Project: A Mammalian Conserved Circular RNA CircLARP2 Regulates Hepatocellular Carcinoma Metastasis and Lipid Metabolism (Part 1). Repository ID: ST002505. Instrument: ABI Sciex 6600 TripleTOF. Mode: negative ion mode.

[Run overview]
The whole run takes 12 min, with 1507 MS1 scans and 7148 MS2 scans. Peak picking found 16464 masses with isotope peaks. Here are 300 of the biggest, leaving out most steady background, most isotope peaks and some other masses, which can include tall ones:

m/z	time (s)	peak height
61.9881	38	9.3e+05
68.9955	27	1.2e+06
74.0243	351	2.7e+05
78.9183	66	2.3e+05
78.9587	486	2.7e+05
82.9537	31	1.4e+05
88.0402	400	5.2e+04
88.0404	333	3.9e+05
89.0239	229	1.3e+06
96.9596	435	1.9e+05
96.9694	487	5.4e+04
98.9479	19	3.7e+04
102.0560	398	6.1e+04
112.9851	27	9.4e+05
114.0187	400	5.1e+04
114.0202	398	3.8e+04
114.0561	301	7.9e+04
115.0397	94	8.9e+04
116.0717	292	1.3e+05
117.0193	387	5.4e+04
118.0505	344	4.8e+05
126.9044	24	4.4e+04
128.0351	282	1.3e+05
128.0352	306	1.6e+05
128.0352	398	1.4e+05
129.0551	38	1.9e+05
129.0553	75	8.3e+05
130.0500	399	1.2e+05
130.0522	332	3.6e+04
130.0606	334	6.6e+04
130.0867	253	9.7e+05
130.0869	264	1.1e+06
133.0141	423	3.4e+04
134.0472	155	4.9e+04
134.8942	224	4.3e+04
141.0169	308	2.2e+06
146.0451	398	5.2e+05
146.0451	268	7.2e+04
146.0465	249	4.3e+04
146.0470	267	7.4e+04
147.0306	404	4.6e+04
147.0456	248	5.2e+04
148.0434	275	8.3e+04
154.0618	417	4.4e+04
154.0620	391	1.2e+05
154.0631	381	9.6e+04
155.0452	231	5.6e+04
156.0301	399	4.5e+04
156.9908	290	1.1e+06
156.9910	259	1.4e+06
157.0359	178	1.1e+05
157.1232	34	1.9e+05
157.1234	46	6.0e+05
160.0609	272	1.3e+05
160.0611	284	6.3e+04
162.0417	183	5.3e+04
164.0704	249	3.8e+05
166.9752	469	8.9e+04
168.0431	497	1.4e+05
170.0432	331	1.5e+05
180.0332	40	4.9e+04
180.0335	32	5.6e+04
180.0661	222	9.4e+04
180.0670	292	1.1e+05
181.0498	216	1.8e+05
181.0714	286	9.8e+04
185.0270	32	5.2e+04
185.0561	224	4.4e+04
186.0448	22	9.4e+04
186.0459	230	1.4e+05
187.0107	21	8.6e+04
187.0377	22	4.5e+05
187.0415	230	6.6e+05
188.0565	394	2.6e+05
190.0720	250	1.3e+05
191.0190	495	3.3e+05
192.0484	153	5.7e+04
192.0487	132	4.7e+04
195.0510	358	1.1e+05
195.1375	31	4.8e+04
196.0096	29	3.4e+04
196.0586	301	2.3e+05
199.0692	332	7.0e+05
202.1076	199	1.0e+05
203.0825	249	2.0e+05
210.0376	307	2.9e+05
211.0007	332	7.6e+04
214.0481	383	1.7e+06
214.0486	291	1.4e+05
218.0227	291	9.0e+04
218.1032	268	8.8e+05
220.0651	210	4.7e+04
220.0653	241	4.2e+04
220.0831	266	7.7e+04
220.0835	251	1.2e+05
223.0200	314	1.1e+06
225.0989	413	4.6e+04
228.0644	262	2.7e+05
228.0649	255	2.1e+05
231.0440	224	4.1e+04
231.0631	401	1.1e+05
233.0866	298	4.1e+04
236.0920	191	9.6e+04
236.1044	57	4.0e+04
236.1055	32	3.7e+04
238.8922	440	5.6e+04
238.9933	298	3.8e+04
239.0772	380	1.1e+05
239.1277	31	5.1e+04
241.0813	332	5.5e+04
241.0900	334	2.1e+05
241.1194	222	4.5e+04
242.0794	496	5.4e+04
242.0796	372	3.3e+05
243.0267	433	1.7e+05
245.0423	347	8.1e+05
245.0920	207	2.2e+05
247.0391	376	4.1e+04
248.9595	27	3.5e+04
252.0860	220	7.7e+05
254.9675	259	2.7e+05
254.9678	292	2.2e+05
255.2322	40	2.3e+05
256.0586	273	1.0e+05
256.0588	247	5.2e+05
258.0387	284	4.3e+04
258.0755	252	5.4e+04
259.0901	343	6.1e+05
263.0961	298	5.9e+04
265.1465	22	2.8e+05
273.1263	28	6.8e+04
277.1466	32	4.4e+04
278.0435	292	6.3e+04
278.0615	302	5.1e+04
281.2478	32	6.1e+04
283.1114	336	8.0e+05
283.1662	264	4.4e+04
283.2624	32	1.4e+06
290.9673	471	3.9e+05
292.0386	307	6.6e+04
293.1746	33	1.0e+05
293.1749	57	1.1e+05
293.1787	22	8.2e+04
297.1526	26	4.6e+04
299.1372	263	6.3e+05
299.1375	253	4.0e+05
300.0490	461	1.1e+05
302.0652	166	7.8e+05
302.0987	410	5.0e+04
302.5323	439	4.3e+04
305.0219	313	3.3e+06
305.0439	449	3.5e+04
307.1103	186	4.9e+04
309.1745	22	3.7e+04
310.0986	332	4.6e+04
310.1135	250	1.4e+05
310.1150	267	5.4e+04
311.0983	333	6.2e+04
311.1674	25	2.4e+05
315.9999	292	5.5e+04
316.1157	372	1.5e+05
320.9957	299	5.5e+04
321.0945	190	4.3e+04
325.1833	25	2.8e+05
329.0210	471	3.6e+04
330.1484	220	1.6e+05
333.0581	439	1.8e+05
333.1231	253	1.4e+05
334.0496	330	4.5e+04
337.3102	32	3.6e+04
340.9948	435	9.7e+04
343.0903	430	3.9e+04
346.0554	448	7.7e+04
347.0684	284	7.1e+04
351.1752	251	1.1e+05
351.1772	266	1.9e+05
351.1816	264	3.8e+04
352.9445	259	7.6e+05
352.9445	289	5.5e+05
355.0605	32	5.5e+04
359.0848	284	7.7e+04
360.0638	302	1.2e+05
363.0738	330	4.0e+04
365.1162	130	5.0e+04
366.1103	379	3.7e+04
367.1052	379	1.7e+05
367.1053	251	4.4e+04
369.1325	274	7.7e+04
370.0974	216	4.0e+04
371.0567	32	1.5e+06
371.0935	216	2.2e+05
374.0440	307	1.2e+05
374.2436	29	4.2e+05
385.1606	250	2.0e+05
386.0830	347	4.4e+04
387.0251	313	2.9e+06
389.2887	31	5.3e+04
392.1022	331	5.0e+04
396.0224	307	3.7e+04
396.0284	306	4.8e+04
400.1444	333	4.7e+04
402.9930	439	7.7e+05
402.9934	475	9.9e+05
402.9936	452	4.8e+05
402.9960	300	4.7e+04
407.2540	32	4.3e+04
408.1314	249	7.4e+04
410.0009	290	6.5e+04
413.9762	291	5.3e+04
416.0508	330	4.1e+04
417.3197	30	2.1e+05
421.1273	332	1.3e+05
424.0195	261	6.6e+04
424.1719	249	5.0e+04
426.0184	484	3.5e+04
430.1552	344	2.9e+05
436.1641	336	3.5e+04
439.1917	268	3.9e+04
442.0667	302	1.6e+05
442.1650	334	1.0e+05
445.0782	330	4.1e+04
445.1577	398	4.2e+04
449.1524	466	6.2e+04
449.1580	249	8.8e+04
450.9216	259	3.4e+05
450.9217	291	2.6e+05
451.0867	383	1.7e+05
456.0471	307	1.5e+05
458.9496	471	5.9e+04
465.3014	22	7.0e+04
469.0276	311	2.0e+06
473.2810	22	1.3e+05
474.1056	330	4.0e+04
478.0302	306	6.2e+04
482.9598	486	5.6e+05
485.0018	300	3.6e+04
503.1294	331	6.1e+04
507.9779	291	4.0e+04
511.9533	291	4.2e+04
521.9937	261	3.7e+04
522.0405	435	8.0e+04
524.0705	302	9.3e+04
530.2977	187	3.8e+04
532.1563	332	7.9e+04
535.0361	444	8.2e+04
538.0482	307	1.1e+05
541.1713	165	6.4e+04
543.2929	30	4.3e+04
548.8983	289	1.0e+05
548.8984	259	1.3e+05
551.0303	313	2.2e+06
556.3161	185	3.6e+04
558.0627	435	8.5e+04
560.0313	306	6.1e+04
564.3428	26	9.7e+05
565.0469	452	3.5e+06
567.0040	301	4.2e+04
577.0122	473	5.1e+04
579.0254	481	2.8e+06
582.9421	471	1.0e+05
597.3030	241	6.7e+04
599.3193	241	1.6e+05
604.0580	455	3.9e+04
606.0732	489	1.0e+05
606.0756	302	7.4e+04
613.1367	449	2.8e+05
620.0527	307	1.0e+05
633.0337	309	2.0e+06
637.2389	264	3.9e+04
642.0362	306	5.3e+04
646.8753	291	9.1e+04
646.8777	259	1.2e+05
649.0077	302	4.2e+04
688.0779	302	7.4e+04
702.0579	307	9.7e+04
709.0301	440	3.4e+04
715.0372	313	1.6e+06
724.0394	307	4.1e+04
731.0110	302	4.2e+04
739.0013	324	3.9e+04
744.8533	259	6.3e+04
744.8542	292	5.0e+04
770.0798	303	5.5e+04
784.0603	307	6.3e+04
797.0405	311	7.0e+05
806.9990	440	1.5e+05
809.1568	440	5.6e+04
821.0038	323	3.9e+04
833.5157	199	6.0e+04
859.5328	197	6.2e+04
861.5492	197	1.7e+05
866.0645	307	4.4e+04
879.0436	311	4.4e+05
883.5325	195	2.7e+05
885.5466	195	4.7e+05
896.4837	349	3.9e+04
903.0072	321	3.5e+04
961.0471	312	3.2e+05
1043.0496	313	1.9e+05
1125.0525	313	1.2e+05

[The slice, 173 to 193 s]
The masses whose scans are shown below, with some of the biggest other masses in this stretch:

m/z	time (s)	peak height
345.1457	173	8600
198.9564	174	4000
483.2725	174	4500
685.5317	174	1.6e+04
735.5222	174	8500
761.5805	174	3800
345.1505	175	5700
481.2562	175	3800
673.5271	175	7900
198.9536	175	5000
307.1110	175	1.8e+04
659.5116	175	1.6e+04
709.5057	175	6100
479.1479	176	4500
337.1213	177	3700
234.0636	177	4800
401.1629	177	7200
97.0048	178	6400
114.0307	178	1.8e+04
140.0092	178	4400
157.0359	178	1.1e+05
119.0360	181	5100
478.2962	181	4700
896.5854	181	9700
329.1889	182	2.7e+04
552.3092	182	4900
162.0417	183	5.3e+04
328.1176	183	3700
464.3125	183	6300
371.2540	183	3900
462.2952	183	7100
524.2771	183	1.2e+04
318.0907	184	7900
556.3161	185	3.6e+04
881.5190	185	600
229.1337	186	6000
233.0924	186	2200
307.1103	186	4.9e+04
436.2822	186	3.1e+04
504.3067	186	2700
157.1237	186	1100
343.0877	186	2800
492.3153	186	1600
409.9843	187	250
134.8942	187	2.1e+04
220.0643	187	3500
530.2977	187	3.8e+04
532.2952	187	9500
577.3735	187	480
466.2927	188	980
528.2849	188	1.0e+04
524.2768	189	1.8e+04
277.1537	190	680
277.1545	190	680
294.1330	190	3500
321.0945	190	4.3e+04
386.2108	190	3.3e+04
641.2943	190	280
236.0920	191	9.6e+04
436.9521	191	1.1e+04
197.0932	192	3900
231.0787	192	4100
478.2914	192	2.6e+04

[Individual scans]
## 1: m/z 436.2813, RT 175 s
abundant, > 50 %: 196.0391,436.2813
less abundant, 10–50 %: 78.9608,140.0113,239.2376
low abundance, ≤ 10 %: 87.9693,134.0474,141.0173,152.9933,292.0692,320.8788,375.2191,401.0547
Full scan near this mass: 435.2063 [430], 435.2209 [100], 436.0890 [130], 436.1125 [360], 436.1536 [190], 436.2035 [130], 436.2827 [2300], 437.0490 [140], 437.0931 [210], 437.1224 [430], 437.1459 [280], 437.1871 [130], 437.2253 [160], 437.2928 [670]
Composition C21H43NO6P-; not identified further.

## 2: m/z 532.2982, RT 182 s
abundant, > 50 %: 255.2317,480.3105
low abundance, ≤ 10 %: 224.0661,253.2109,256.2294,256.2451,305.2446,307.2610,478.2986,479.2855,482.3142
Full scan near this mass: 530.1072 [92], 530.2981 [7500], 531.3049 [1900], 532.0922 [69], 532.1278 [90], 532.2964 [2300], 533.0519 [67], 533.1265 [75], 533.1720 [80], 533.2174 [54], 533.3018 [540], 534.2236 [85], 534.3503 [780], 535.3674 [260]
Composition C24H50ClNO7P-; not identified further. What was isolated is the M+2 isotope of that ion.

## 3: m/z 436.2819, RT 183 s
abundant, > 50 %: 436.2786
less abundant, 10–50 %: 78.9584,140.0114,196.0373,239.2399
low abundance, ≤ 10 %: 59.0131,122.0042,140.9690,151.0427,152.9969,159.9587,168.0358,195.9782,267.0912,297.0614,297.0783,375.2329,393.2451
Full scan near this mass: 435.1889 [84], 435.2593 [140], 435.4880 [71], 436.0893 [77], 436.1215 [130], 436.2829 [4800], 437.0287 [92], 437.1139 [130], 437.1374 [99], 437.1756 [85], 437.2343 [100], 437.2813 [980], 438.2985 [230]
Composition C21H43NO6P-; not identified further. Confidence 1.00. Likely class: Glycerophospholipids.
Assigned peaks: m/z 59.0131 C2H3O2- | m/z 78.9584 O3P- | m/z 140.0114 C2H7NO4P- | m/z 152.9969 C3H6O5P- | m/z 196.0373 C5H11NO5P- | m/z 239.2399 C16H31O- | m/z 375.2329 C19H36O5P- | m/z 436.2786 C21H43NO6P- precursor

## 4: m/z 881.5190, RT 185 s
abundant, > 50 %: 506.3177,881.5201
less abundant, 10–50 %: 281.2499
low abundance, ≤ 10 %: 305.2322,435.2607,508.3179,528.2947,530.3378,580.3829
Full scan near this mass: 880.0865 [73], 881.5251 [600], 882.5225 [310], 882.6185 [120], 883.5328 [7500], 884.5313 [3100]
Likely formula C47H79O13P ([M-H]-, ion C47H78O13P-). A better scan would help confirm this. Confidence 0.71.
Assigned peaks: m/z 281.2499 C18H33O2- | m/z 305.2322 C16H33O5- | m/z 435.2607 C21H39O9- | m/z 881.5201 C47H78O13P- precursor

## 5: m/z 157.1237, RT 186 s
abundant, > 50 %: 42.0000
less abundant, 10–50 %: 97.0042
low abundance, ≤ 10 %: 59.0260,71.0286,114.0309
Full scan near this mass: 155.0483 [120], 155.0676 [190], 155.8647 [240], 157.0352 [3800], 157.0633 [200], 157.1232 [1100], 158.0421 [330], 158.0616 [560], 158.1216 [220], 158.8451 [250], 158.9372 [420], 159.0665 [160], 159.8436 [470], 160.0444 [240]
Likely formula C9H18O2 ([M-H]-, ion C9H17O2-). Some main peaks are unassigned, so the spectrum may be mixed. The spectrum may be mixed.

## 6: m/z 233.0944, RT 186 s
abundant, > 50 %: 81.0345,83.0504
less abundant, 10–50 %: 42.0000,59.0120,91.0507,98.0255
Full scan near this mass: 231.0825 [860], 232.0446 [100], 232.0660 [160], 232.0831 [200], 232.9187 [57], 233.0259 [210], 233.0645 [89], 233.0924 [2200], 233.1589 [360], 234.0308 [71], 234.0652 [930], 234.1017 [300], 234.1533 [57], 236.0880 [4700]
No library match. Tentative formulas, best first: C12H13N2O3- 0.58; C9H17N2O3S- 0.11. Top candidate: [M-H]- of C12H14N2O3. If C12H13N2O3-: assigned product ions: 98.0255 C4H4NO2-, 91.0507 C2H7N2O2-, 83.0504 C5H7O-, 81.0345 C5H5O-, 42.0000 CNO-.

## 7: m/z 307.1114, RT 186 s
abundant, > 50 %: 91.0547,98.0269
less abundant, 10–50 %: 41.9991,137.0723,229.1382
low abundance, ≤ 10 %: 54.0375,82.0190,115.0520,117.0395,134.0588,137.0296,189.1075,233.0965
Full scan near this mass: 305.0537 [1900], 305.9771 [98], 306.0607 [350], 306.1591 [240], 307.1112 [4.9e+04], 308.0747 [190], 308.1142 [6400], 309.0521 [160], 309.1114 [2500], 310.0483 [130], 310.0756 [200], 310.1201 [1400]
[M-H]- of C15H20N2O3S, probably benzylpenilloic acid, CC1(C)SC(CNC(=O)Cc2ccccc2)NC1C(=O)O. Confidence 0.70.
Candidates for C15H20N2O3S [M-H]-, with the chance of each: benzylpenilloic acid, CC1(C)SC(CNC(=O)Cc2ccccc2)NC1C(=O)O (0.70) | something else (0.30)
Assigned peaks: m/z 41.9991 CNO- cyanate | m/z 91.0547 C7H7- (piece *Cc1ccccc1) | m/z 115.0520 C4H7N2O2- | m/z 117.0395 C5H9OS- | m/z 137.0723 C7H9N2O-

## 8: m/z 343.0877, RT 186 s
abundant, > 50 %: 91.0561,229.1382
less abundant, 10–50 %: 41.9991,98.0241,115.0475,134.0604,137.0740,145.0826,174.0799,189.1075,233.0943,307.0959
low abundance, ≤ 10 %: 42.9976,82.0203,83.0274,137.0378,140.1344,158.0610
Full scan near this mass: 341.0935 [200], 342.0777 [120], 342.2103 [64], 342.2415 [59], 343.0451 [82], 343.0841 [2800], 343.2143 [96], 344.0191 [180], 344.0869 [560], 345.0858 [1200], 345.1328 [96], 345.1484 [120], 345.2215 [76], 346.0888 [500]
Composition C15H20ClN2O3S-; not identified further. This ion alone may not settle the call. Confidence 0.92.
Assigned peaks: m/z 41.9991 CNO- | m/z 91.0561 C7H7- | m/z 98.0241 C4H4NO2- | m/z 134.0604 C8H8NO- | m/z 158.0610 C10H8NO- | m/z 189.1075 C8H17N2OS-

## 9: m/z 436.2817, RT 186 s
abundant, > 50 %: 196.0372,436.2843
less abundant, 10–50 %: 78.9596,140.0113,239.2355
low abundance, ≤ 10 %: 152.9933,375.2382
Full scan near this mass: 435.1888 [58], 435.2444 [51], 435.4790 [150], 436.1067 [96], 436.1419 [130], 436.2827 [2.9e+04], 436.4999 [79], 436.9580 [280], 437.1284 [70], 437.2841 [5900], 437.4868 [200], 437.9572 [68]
Composition C21H43NO6P-; not identified further. Confidence 1.00. Likely class: Glycerophospholipids.
Assigned peaks: m/z 78.9596 O3P- | m/z 140.0113 C2H7NO4P- | m/z 196.0372 C5H11NO5P- | m/z 239.2355 C16H31O- | m/z 436.2843 C21H43NO6P- precursor

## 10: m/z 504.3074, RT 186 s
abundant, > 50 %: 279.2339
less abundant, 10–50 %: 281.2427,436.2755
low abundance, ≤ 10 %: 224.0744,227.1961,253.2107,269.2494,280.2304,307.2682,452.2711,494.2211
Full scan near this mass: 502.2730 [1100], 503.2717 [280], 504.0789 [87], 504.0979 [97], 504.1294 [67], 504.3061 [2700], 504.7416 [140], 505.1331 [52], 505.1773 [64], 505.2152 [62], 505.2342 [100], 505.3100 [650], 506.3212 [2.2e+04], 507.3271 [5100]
Best ion formula, uncertain: C25H47NO7P-. Confidence 0.53.
Assigned peaks: m/z 269.2494 C17H33O2- | m/z 279.2339 C18H31O2- | m/z 280.2304 C17H30NO2-

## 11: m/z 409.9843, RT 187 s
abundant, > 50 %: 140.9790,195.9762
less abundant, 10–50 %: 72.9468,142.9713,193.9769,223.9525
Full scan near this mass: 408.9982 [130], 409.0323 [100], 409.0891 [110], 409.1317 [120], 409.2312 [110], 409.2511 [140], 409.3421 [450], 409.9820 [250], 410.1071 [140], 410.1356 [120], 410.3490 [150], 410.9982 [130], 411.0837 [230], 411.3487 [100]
Likely inorganic or metal-containing ion. Confidence 0.65. The spectrum may be mixed.

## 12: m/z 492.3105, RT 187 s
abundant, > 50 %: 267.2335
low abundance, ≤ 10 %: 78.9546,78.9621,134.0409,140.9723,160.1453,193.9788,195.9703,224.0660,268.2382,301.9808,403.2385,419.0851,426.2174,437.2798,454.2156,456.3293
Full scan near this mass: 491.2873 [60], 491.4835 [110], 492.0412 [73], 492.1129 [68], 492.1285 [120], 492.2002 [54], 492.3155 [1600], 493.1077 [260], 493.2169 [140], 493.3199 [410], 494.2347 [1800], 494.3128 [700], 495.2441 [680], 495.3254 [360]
A weak lead: LPE 19:1, C24H48NO7P, [M-H]-. A better scan would help confirm this. Confidence 0.55.
Assigned peaks: m/z 267.2335 C17H31O2- | m/z 403.2385 C24H36O3P-

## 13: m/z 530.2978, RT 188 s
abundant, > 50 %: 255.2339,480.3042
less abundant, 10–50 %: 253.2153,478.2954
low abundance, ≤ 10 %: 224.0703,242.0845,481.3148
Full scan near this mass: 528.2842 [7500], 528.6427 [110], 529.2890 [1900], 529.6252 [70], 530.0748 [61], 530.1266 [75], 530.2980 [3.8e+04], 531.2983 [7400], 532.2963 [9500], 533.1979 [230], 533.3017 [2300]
A weak lead: LPC 16:0, C24H50NO7P, [M+Cl]-. Confidence 0.67.
Assigned peaks: m/z 253.2153 C16H29O2- | m/z 255.2339 C16H31O2-

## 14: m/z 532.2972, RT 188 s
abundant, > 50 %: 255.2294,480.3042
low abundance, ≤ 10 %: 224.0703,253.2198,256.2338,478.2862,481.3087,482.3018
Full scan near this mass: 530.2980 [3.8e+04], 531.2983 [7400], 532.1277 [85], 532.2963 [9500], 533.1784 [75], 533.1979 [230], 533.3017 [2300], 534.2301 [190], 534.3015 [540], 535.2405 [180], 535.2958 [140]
Best ion formula, uncertain: C24H50ClNO7P-. What was isolated is the M+2 isotope of that ion.

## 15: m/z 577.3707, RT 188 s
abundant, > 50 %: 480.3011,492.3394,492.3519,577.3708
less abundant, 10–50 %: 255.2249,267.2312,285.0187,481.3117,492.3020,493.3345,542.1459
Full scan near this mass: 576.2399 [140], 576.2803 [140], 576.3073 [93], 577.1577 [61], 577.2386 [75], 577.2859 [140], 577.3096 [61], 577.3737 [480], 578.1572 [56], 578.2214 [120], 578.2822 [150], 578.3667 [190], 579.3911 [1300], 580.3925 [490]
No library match. Tentative formulas, best first: C33H54O6P- 0.10. The spectrum may be mixed.

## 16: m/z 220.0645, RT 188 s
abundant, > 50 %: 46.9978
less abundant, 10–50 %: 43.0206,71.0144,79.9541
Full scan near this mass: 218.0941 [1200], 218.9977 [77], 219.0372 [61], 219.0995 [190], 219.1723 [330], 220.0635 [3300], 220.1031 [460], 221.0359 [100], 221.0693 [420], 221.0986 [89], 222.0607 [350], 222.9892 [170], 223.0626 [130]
Composition C8H14NO4S-; not identified further. A better scan would help confirm this. Some main peaks are unassigned, so the spectrum may be mixed.

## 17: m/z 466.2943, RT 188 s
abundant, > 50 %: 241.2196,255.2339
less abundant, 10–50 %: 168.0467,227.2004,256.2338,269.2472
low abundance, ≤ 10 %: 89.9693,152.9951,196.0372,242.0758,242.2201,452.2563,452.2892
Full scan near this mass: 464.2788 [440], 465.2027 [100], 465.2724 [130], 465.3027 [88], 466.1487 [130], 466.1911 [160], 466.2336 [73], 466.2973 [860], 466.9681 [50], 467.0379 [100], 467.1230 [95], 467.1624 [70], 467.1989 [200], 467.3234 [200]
Lipid: LPE 17:0 (C22H46NO7P, [M-H]-).
Assigned peaks: m/z 152.9951 C3H6O5P- | m/z 168.0467 C11H6NO- | m/z 196.0372 C5H11NO5P- | m/z 227.2004 C14H27O2- | m/z 241.2196 C15H29O2- | m/z 255.2339 C16H31O2- | m/z 269.2472 C17H33O2-

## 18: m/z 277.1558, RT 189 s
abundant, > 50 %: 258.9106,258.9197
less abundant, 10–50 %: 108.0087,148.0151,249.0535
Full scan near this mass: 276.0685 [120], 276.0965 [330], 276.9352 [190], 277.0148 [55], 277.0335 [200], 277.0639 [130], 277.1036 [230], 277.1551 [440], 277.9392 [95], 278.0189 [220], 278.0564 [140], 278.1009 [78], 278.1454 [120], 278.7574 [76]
Composition C15H21N2O3-; not identified further. A better scan would help confirm this. Some main peaks are unassigned, so the spectrum may be mixed. The spectrum may be mixed.

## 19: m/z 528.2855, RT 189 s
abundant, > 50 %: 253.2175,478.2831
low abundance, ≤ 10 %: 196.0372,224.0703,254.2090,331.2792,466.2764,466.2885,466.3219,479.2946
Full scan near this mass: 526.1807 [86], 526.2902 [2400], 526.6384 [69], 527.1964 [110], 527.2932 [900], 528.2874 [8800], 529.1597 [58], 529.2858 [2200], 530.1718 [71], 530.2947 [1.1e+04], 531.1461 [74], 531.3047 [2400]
Likely the lipid LPC 16:1 (C24H48NO7P, [M+Cl]-). Confidence 0.77.
Assigned peaks: m/z 253.2175 C16H29O2-

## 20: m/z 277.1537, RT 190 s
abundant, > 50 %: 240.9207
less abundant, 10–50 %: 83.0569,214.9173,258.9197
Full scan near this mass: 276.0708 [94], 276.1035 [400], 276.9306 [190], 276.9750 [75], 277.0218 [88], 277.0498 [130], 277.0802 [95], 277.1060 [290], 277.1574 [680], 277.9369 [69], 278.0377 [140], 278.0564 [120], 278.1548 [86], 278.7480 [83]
Composition C15H21N2O3-; not identified further. A better scan would help confirm this. Some main peaks are unassigned, so the spectrum may be mixed.

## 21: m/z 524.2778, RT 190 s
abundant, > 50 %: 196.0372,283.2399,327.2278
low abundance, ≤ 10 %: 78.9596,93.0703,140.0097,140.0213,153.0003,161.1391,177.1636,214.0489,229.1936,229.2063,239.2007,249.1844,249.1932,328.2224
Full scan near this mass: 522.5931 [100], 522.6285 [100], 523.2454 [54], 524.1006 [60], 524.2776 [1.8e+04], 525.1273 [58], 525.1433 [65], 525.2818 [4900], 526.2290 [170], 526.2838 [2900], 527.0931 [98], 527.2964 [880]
Likely formula C27H44NO7P ([M-H]-, ion C27H43NO7P-). Confidence 0.96. Likely class: Glycerophospholipids.
Assigned peaks: m/z 78.9596 O3P- | m/z 196.0372 C5H11NO5P- | m/z 229.1936 C17H25- | m/z 249.1844 C16H25O2- | m/z 283.2399 C21H31-

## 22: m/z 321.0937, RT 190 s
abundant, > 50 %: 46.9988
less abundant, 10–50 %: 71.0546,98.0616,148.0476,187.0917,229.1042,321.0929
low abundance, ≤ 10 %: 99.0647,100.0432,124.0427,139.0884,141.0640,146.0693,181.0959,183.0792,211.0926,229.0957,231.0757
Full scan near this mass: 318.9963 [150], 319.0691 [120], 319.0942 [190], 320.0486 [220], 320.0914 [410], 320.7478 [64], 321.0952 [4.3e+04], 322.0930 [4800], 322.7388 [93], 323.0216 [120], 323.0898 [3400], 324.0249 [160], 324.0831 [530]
Composition C12H21N2O4S2-; not identified further.

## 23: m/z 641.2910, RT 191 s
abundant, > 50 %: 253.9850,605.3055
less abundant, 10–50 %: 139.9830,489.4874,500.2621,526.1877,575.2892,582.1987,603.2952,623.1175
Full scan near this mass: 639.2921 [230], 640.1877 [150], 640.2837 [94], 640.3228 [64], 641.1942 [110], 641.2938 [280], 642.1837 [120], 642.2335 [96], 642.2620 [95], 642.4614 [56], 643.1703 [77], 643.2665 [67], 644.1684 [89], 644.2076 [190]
Best ion formula, uncertain: C28H50O14P-. This ion alone may not settle the call. Some main peaks are unassigned, so the spectrum may be mixed. The spectrum may be mixed.

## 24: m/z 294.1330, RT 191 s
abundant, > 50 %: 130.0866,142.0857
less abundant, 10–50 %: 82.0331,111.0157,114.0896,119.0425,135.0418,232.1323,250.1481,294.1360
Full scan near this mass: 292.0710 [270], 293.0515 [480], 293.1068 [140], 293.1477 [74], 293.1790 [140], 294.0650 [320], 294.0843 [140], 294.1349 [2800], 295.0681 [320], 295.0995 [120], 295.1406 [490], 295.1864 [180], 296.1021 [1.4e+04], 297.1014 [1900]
Likely formula C15H21NO5 ([M-H]-, ion C15H20NO5-). Confidence 0.86. Likely class: Carboxylic acids and derivatives.
Candidates for C15H21NO5 [M-H]-, with the chance of each: CC(C)CC(NC(Cc1ccc(O)cc1)C(=O)O)C(=O)O (0.11) | CCC(C)C(NC(Cc1ccc(O)cc1)C(=O)O)C(=O)O (0.05) | something else (0.84)
Assigned peaks: m/z 130.0866 C6H12NO2- | m/z 142.0857 C7H12NO2- | m/z 232.1323 C14H18NO2- | m/z 294.1360 C15H20NO5- precursor

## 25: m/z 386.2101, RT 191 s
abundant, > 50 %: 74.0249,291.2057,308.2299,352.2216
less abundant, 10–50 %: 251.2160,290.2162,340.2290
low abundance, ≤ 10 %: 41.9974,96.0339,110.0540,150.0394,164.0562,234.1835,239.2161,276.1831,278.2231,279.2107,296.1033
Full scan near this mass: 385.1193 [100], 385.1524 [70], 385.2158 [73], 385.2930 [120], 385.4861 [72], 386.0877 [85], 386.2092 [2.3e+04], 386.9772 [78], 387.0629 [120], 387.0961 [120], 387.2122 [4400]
Likely formula C18H33N3O4S ([M-H]-, ion C18H32N3O4S-). Confidence 0.83. Likely class: Carboxylic acids and derivatives. A better scan would help confirm this.
Assigned peaks: m/z 41.9974 CNO- | m/z 74.0249 C2H4NO2- | m/z 150.0394 C8H8NS- | m/z 278.2231 C16H28N3O- | m/z 290.2162 C15H32NO2S- | m/z 291.2057 C17H27N2O2- | m/z 352.2216 C18H30N3O4-

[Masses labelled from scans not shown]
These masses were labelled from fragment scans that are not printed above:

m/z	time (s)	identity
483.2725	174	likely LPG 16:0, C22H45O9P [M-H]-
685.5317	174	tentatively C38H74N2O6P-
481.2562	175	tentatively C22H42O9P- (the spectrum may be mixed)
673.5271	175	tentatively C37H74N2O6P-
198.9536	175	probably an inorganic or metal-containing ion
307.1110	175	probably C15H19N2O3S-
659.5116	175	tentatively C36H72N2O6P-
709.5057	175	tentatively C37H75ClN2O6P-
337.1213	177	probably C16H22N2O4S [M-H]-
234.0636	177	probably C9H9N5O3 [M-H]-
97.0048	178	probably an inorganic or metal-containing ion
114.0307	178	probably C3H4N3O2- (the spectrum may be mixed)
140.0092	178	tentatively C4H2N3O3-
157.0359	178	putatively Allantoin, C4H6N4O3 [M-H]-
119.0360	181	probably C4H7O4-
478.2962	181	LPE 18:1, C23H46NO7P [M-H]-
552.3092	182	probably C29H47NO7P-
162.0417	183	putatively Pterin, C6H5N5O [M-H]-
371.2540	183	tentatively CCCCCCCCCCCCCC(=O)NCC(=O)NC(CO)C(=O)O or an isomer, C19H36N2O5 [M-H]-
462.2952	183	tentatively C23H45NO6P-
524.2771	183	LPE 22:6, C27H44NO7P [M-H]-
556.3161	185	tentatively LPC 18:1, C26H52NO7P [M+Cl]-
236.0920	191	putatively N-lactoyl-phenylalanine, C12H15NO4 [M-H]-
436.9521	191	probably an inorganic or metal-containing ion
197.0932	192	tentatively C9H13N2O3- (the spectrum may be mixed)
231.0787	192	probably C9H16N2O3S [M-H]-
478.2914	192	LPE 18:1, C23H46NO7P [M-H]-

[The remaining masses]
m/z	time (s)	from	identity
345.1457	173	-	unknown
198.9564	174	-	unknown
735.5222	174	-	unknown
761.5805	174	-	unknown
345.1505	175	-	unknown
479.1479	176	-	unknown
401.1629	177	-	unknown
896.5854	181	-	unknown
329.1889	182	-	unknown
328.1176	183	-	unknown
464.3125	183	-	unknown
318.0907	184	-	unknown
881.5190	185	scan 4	probably C47H79O13P [M-H]-
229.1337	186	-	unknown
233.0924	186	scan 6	unknown
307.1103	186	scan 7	likely benzylpenilloic acid, C15H20N2O3S [M-H]-
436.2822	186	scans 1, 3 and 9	probably C21H43NO6P-
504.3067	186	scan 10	tentatively C25H47NO7P-
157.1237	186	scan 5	probably C9H18O2 [M-H]- (the spectrum may be mixed)
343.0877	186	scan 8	probably C15H20ClN2O3S-
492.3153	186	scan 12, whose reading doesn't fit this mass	unknown
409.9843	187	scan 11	probably an inorganic or metal-containing ion
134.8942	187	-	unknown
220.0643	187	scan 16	probably C8H14NO4S- (the spectrum may be mixed)
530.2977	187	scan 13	tentatively LPC 16:0, C24H50NO7P [M+Cl]-
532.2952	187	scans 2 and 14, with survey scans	probably an isotope peak of 530.2977
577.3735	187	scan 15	unknown
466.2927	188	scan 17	LPE 17:0, C22H46NO7P [M-H]-
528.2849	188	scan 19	likely LPC 16:1, C24H48NO7P [M+Cl]-
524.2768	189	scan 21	probably C27H44NO7P [M-H]-
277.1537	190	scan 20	probably C15H21N2O3- (the spectrum may be mixed)
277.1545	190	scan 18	probably C15H21N2O3- (the spectrum may be mixed)
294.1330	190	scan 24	probably C15H21NO5 [M-H]-
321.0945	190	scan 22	probably C12H21N2O4S2-
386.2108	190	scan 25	probably C18H33N3O4S [M-H]-
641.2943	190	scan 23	tentatively C28H50O14P- (the spectrum may be mixed)